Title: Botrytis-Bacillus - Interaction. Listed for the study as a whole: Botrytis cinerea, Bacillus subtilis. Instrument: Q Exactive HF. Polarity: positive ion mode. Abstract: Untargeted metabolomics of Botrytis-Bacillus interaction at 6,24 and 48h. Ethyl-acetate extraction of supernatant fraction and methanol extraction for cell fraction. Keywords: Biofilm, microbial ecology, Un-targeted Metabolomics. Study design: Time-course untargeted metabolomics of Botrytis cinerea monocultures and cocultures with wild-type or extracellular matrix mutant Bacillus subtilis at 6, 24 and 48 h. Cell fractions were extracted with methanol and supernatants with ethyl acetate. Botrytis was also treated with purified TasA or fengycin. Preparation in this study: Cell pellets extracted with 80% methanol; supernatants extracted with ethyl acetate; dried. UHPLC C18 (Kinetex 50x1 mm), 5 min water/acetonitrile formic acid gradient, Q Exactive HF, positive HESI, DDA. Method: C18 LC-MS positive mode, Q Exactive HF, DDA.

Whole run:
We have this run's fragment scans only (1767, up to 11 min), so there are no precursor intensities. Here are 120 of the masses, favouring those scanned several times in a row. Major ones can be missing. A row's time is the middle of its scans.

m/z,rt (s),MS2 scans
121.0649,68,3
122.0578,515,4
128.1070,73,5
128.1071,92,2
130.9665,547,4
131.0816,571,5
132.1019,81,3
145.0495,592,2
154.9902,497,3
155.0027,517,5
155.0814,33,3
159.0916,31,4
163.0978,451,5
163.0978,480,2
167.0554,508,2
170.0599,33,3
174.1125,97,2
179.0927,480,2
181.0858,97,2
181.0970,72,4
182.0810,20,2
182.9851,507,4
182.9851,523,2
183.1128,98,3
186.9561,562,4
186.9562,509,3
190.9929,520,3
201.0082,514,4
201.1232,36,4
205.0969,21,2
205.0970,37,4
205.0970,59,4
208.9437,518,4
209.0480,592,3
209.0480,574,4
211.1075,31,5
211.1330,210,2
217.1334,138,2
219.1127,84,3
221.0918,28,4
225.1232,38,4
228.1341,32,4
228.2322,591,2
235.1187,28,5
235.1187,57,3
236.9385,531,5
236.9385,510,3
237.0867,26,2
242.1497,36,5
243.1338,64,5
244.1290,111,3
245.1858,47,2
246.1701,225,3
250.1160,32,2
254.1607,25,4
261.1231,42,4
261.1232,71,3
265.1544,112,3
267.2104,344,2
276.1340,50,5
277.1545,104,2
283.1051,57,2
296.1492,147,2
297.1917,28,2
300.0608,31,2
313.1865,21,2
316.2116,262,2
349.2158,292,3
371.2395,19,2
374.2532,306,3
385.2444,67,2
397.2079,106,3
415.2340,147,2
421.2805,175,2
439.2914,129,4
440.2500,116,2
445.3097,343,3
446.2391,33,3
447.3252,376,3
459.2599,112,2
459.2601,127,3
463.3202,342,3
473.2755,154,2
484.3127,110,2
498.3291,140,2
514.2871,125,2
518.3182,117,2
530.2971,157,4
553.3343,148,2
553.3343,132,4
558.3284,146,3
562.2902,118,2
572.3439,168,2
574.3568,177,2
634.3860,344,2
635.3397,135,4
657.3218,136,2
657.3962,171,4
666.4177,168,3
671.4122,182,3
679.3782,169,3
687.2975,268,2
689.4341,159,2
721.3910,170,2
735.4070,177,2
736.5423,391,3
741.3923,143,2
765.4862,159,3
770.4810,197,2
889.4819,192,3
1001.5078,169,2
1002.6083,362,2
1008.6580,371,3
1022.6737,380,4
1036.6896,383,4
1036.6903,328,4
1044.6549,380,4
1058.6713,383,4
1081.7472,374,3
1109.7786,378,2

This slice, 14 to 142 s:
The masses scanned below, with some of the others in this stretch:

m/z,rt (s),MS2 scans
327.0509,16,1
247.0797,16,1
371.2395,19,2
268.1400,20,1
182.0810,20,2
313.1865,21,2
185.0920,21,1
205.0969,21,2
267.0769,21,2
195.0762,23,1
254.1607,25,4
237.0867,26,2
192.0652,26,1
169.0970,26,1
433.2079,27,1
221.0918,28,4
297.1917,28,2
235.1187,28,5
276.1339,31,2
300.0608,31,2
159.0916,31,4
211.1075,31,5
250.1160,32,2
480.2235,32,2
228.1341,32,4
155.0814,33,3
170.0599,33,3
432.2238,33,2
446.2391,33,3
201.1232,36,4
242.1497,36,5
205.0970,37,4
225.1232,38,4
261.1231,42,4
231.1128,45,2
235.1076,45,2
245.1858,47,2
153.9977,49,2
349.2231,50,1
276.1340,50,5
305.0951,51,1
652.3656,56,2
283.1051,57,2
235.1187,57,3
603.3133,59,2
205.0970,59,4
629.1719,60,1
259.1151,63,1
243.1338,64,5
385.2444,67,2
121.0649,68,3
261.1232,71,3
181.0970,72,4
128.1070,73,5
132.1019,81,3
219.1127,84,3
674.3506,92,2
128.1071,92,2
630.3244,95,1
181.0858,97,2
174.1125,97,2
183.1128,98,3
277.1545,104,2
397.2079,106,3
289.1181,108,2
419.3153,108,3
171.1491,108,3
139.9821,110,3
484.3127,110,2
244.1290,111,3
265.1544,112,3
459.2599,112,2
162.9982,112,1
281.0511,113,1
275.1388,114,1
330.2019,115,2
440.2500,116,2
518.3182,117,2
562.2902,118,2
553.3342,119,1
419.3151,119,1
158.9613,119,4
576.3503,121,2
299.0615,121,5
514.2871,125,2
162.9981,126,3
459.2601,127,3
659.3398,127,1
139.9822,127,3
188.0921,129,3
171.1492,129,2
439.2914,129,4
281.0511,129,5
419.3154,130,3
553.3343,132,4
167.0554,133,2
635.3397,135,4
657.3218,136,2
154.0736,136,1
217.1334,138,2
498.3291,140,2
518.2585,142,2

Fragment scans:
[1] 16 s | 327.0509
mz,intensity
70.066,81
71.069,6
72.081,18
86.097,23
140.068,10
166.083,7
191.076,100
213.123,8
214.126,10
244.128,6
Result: Small ions: 86.097 C5H12N+, 72.081 C4H10N+, 70.066 C4H8N+. Often a marker: 86.097 (leucine or isoleucine immonium), 70.066 (proline immonium); isomers are possible.

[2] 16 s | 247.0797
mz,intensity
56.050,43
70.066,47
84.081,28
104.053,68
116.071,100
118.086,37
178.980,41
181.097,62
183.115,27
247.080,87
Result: Small ions: 116.071 C5H10NO2+, 84.081 C5H10N+, 56.050 C3H6N+. Often a marker: 84.081 (lysine or pipecolate immonium); isomers are possible.

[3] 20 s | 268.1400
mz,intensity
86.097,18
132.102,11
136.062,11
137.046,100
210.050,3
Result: Likely formula C11H17N5O3 ([M+H]+, ion C11H18N5O3+). Class: Carboxylic acids and derivatives.
Assigned peaks:
86.097 = C5H12N+
132.102 = C6H14NO2+
136.062 = C5H6N5+
137.046 = C5H5N4O+

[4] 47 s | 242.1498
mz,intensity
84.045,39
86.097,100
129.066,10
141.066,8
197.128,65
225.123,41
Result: Tentatively CC(C)CC1NC(=O)C(CCC(N)=O)NC1=O or a related isomer (C11H19N3O3, [M+H]+).
Assigned peaks:
84.045 = C4H6NO+
86.097 = C5H12N+
129.066 = C5H9N2O2+
141.066 = C6H9N2O2+
197.128 = C10H17N2O2+ (loss of CH3NO)
225.123 = C11H17N2O3+ (loss of NH3)

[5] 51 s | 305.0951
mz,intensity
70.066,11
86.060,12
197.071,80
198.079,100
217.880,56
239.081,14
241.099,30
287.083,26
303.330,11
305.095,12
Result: Small ions: 86.060 C4H8NO+, 70.066 C4H8N+.

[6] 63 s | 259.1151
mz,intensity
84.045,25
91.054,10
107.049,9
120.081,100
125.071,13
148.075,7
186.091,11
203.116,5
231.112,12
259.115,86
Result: Tentative formulas, best first: C8H15N6O4+, score 0.13. Small ions: 125.071 C6H9N2O+, 120.081 C8H10N+, 107.049 C7H7O+, 91.054 C7H7+, 84.045 C4H6NO+. Often a marker: 120.081 (phenylalanine immonium), 84.045 (glutamate or glutamine fragment); isomers are possible.

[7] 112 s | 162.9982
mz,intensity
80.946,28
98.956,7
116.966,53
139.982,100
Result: Reads as inorganic or metal-containing ion.

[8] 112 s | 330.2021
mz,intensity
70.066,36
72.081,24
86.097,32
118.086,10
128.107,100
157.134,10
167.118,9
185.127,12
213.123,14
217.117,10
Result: Likely formula C15H27N3O5 ([M+H]+, ion C15H28N3O5+). Class: Carboxylic acids and derivatives.
Assigned peaks:
70.066 = C4H8N+
72.081 = C4H10N+
86.097 = C5H12N+
118.086 = C5H12NO2+
128.107 = C7H14NO+
157.134 = C8H17N2O+
167.118 = C9H15N2O+
213.123 = C10H17N2O3+

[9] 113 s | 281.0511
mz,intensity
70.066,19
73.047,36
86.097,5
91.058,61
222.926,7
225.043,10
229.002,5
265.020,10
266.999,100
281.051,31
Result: Reads as siloxane background ion.

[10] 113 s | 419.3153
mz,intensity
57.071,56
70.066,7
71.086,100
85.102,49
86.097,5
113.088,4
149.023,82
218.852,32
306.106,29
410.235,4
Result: Likely formula C26H42O4 ([M+H]+, ion C26H43O4+). Class: Benzene and substituted derivatives.
Assigned peaks:
57.071 = C4H9+
71.086 = C5H11+
85.102 = C6H13+
149.023 = C8H5O3+

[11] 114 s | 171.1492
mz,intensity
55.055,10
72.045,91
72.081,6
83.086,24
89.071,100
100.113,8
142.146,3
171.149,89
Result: Likely formula C9H18N2O ([M+H]+, ion C9H19N2O+).
Assigned peaks:
55.055 = C4H7+
72.045 = C3H6NO+ (loss of C6H13N)
72.081 = C4H10N+ (loss of C5H9NO)
83.086 = C6H11+ (loss of C3H8N2O)
89.071 = C3H9N2O+ (loss of C6H10)
100.113 = C6H14N+ (loss of C3H5NO)
171.149 = C9H19N2O+ precursor
Candidates for C9H18N2O [M+H]+, with the chance of each:
3-Cyclohexyl-1,1-dimethylurea, CN(C)C(=O)NC1CCCCC1: 0.14
none of these: 0.86

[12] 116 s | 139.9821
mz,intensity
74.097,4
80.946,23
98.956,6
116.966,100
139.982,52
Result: Reads as inorganic or metal-containing ion.

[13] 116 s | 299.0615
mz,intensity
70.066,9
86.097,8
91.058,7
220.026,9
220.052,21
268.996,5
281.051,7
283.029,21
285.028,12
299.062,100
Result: Neutral losses: H2O to 281.051. Small ions: 86.097 C5H12N+. Often a marker: 86.097 (leucine or isoleucine immonium); isomers are possible.

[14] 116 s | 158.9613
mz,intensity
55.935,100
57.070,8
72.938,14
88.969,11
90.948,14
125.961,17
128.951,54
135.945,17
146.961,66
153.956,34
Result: Reads as salt cluster ion.

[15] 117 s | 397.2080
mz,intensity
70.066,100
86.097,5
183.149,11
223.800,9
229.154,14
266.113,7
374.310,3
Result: Likely formula C18H28N4O6 ([M+H]+, ion C18H29N4O6+). Class: Polypeptides.
Assigned peaks:
70.066 = C4H8N+
86.097 = C5H12N+
183.149 = C10H19N2O+
266.113 = C12H16N3O4+
Candidates for C18H28N4O6 [M+H]+, with the chance of each:
CCC(C)C(NC(=O)C1CCCN1C(=O)CNC(=O)C1CCC(=O)N1)C(=O)O (in silico): 0.11
CC(C)CC(NC(=O)C1CCCN1C(=O)CNC(=O)C1CCC(=O)N1)C(=O)O (in silico): 0.03
none of these: 0.86

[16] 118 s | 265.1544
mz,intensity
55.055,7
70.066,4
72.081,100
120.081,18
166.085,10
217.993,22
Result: [M+H]+ of C14H20N2O3; probably Valylphenylalanine, CC(C)C(N)C(=O)NC(Cc1ccccc1)C(=O)O or a near isomer.
Assigned peaks:
55.055 = C4H7+
70.066 = C4H8N+
72.081 = C4H10N+
120.081 = C8H10N+
166.085 = C9H12NO2+ (loss of C5H9NO)
Candidates for C14H20N2O3 [M+H]+, with the chance of each:
Valylphenylalanine, CC(C)C(N)C(=O)NC(Cc1ccccc1)C(=O)O: 0.38
none of these: 0.62

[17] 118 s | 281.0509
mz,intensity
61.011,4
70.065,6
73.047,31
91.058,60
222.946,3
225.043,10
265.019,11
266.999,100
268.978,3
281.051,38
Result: Reads as siloxane background ion.

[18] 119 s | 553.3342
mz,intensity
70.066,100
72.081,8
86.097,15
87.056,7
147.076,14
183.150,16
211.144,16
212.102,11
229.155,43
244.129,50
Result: Likely formula C26H44N6O7 ([M+H]+, ion C26H45N6O7+).
Assigned peaks:
70.066 = C4H8N+
72.081 = C4H10N+
86.097 = C5H12N+
87.056 = C3H7N2O+
147.076 = C5H11N2O3+
183.150 = C10H19N2O+
211.144 = C11H19N2O2+
212.102 = C9H14N3O3+
229.155 = C11H21N2O3+
244.129 = C10H18N3O4+
Candidates for C26H44N6O7 [M+H]+, with the chance of each:
CC(C)CC(N)C(=O)N1CCCC1C(=O)NC(C(=O)N1CCCC1C(=O)NC(CCC(N)=O)C(=O)O)C(C)C: 0.20
none of these: 0.80

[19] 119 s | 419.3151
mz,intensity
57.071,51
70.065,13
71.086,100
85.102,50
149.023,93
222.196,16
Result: Small ions: 149.023 C8H5O3+, 85.102 C6H13+, 71.086 C5H11+, 70.065 C4H8N+. Often a marker: 149.023 (phthalate); isomers are possible.

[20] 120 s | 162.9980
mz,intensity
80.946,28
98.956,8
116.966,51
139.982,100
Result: Reads as inorganic or metal-containing ion.

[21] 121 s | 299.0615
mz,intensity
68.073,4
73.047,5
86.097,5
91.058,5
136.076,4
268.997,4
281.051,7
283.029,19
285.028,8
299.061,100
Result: Reads as metal adduct ion.

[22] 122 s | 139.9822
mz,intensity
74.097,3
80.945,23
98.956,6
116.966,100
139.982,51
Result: Reads as inorganic or metal-containing ion.

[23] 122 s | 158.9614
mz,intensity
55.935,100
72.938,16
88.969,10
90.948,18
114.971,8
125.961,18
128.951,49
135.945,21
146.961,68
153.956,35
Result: Reads as salt cluster ion.

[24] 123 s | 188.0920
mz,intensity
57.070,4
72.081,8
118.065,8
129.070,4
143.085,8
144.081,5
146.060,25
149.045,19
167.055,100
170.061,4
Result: Reads as siloxane background ion.

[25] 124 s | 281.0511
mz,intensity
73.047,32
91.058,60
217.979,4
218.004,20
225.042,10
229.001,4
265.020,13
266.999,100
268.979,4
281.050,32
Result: Reads as siloxane background ion.

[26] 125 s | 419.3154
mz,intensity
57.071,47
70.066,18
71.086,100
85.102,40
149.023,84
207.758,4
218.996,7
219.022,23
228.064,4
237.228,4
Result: Small ions: 85.102 C6H13+, 71.086 C5H11+.

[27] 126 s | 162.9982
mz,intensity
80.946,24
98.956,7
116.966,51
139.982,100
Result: Reads as inorganic or metal-containing ion.

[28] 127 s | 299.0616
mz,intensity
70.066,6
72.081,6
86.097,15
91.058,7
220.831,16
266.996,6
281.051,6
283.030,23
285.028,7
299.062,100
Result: Reads as metal adduct ion.

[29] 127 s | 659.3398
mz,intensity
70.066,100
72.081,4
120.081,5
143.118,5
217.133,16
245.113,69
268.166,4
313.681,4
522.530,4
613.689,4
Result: [M+H]+ of C32H46N6O9; probably CC(NC(=O)C(N)C(C)C)C(=O)N1CCCC1C(=O)NC(Cc1ccccc1)C(=O)N1CCCC1C(=O)NC(CCC(=O)O)C(=O)O or a near isomer. Class: Carboxylic acids and derivatives.
Assigned peaks:
70.066 = C4H8N+
72.081 = C4H10N+
120.081 = C8H10N+
143.118 = C7H15N2O+
217.133 = C13H17N2O+
245.113 = C10H17N2O5+

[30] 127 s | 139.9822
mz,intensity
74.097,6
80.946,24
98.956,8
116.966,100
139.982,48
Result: Reads as inorganic or metal-containing ion.

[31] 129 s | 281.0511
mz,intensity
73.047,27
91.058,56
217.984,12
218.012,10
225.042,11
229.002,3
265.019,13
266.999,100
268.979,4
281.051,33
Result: Reads as siloxane background ion.

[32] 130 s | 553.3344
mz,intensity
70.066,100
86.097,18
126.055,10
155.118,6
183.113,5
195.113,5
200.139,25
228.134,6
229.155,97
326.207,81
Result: Tentatively CCC(C)C(NC(=O)C(N)CC(N)=O)C(=O)N1CCCC1C(=O)N1CCCC1C(=O)NC(CC(C)C)C(=O)O or a related isomer (C26H44N6O7, [M+H]+). Class: Polypeptides. A better scan would help confirm this.
Assigned peaks:
70.066 = C4H8N+
86.097 = C5H12N+
126.055 = C6H8NO2+
155.118 = C8H15N2O+
183.113 = C9H15N2O2+
195.113 = C10H15N2O2+
200.139 = C9H18N3O2+
228.134 = C10H18N3O3+
229.155 = C11H21N2O3+
326.207 = C16H28N3O4+

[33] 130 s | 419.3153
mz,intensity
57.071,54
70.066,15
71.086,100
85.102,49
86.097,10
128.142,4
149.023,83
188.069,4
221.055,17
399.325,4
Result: Small ions: 86.097 C5H12N+, 85.102 C6H13+, 71.086 C5H11+, 70.066 C4H8N+.

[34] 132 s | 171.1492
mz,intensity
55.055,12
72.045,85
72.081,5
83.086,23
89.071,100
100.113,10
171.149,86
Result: Likely formula C9H18N2O ([M+H]+, ion C9H19N2O+).
Assigned peaks:
55.055 = C4H7+
72.045 = C3H6NO+ (loss of C6H13N)
72.081 = C4H10N+ (loss of C5H9NO)
83.086 = C6H11+ (loss of C3H8N2O)
89.071 = C3H9N2O+ (loss of C6H10)
100.113 = C6H14N+ (loss of C3H5NO)
171.149 = C9H19N2O+ precursor
Candidates for C9H18N2O [M+H]+, with the chance of each:
3-Cyclohexyl-1,1-dimethylurea, CN(C)C(=O)NC1CCCCC1: 0.28
none of these: 0.72

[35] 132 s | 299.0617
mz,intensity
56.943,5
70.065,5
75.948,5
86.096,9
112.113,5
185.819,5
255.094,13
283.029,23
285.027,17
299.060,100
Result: Small ions: 86.096 C5H12N+, 70.065 C4H8N+. Often a marker: 86.096 (leucine or isoleucine immonium), 70.065 (proline immonium); isomers are possible.

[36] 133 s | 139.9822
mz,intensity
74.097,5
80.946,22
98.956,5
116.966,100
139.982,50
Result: Reads as inorganic or metal-containing ion.

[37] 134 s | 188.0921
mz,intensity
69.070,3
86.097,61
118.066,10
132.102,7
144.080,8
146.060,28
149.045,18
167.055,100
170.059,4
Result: Reads as siloxane background ion.

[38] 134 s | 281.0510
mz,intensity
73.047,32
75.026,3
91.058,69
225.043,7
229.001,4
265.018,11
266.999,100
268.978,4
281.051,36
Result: Reads as siloxane background ion.

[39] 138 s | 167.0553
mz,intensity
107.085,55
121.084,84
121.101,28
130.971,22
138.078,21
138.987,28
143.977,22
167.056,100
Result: Unknown.

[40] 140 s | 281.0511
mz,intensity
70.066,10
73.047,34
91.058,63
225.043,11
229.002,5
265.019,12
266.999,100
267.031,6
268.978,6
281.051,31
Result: Reads as siloxane background ion.

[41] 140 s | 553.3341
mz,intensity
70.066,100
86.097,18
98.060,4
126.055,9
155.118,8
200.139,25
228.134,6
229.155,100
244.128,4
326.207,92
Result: Tentatively CCC(C)C(NC(=O)C(N)CC(N)=O)C(=O)N1CCCC1C(=O)N1CCCC1C(=O)NC(CC(C)C)C(=O)O or a related isomer (C26H44N6O7, [M+H]+).
Assigned peaks:
70.066 = C4H8N+
86.097 = C5H12N+
98.060 = C5H8NO+
126.055 = C6H8NO2+
155.118 = C8H15N2O+
200.139 = C9H18N3O2+
228.134 = C10H18N3O3+
229.155 = C11H21N2O3+
326.207 = C16H28N3O4+

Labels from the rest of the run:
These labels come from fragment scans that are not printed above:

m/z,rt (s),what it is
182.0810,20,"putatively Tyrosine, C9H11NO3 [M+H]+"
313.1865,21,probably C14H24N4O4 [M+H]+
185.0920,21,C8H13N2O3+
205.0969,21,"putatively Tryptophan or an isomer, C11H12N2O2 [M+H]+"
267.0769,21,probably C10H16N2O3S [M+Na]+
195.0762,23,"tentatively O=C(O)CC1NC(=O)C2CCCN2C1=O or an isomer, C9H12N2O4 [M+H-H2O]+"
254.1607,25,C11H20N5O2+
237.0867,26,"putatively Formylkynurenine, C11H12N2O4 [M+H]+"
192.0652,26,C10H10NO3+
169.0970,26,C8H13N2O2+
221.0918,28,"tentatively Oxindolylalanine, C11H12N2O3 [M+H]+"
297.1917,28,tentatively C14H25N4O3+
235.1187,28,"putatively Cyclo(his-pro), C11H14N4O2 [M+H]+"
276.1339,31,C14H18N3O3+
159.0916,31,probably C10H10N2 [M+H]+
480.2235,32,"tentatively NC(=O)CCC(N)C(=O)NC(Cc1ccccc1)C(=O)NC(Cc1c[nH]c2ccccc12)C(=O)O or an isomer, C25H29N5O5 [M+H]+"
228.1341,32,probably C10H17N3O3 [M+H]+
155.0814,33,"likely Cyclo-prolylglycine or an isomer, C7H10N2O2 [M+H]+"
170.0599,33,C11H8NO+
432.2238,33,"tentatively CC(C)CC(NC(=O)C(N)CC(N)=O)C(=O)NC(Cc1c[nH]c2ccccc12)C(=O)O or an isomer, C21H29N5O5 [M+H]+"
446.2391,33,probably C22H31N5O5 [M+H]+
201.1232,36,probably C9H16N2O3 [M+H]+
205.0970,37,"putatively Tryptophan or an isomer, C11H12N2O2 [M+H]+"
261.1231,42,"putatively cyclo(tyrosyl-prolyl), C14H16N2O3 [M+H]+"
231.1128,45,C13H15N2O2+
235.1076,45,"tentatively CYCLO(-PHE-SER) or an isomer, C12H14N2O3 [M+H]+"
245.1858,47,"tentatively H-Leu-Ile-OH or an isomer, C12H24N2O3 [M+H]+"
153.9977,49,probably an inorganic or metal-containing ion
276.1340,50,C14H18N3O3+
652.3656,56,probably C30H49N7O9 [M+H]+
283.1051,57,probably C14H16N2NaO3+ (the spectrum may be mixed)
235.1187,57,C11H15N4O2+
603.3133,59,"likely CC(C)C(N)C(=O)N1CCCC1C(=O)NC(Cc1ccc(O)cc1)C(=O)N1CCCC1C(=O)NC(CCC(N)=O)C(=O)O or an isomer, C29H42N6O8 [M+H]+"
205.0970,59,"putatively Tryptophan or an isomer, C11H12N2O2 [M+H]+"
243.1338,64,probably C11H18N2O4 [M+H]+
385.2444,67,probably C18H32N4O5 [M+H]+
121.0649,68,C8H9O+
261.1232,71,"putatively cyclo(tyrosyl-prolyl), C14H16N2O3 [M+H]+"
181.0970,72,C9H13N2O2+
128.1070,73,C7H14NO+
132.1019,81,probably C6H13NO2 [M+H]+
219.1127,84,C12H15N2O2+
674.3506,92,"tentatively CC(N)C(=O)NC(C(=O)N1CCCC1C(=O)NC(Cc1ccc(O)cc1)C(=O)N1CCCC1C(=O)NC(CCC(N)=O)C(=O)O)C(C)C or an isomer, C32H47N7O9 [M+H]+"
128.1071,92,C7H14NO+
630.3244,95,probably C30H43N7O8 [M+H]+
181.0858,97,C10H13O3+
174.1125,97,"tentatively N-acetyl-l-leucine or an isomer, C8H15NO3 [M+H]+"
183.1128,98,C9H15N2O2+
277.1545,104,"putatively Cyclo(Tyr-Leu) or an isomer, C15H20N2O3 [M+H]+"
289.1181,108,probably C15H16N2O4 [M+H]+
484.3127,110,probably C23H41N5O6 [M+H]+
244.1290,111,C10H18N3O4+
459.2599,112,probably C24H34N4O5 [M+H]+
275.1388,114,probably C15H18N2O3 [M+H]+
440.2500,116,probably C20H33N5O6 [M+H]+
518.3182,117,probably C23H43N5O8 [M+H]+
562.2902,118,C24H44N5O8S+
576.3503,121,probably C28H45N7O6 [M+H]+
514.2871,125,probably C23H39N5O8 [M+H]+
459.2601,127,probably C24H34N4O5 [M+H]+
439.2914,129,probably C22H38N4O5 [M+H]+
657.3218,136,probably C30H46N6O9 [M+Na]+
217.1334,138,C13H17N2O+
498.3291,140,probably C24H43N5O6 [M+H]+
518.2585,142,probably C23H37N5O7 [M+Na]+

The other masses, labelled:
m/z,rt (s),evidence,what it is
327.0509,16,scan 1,no label
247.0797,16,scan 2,no label
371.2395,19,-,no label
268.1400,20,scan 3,probably C11H17N5O3 [M+H]+
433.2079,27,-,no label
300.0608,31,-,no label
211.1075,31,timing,probably [M+H-NH3]+ of the molecule that gives 228.1341 (C10H17N3O3)
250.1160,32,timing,probably [M+Na]+ of the molecule that gives 228.1341 (C10H17N3O3)
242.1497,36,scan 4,"tentatively CC(C)CC1NC(=O)C(CCC(N)=O)NC1=O or an isomer, C11H19N3O3 [M+H]+"
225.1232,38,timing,probably [M+H-NH3]+ of the molecule that gives 242.1497 (tentatively CC(C)CC1NC(=O)C(CCC(N)=O)NC1=O or an isomer)
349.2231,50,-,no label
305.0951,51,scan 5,no label
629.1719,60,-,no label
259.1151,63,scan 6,no label
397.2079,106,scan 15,probably C18H28N4O6 [M+H]+
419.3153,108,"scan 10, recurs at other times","probably C26H42O4 [M+H]+ (perhaps background, or a peak's tail)"
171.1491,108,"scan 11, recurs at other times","probably C9H18N2O [M+H]+ (perhaps background, or a peak's tail)"
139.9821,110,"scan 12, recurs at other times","probably an inorganic or metal-containing ion (perhaps background, or a peak's tail)"
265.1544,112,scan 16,"likely Valylphenylalanine or an isomer, C14H20N2O3 [M+H]+"
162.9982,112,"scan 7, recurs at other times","probably an inorganic or metal-containing ion (perhaps background, or a peak's tail)"
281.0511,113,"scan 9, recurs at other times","probably a siloxane background ion (perhaps background, or a peak's tail)"
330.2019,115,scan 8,probably C15H27N3O5 [M+H]+
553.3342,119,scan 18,probably C26H44N6O7 [M+H]+
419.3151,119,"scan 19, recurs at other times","no label (perhaps background, or a peak's tail)"
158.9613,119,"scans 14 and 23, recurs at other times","probably a salt cluster ion (perhaps background, or a peak's tail)"
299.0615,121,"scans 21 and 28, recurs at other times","probably a metal adduct ion (perhaps background, or a peak's tail)"
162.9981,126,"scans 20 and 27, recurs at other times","probably an inorganic or metal-containing ion (perhaps background, or a peak's tail)"
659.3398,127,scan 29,"likely CC(NC(=O)C(N)C(C)C)C(=O)N1CCCC1C(=O)NC(Cc1ccccc1)C(=O)N1CCCC1C(=O)NC(CCC(=O)O)C(=O)O or an isomer, C32H46N6O9 [M+H]+"
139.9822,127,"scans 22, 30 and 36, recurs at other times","probably an inorganic or metal-containing ion (perhaps background, or a peak's tail)"
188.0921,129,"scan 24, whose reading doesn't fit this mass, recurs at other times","no label (perhaps background, or a peak's tail)"
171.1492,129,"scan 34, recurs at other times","probably C9H18N2O [M+H]+ (perhaps background, or a peak's tail)"
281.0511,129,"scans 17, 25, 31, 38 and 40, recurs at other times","probably a siloxane background ion (perhaps background, or a peak's tail)"
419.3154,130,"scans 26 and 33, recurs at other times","no label (perhaps background, or a peak's tail)"
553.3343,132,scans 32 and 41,"tentatively CCC(C)C(NC(=O)C(N)CC(N)=O)C(=O)N1CCCC1C(=O)N1CCCC1C(=O)NC(CC(C)C)C(=O)O or an isomer, C26H44N6O7 [M+H]+"
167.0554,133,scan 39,no label
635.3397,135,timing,probably [M+H]+ of the molecule that gives 657.3218 (C30H46N6O9)
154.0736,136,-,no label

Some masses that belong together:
- At 32 s, 3 masses probably come from one molecule, C10H17N3O3: 228.1341 [M+H]+, 250.1160 [M+Na]+ and 211.1075 [M+H-NH3]+.
- At 36 s, 2 masses probably come from one molecule, tentatively CC(C)CC1NC(=O)C(CCC(N)=O)NC1=O or an isomer (C11H19N3O3): 242.1497 [M+H]+ and 225.1232 [M+H-NH3]+.
- At 136 s, 2 masses probably come from one molecule, C30H46N6O9: 657.3218 [M+Na]+ and 635.3397 [M+H]+.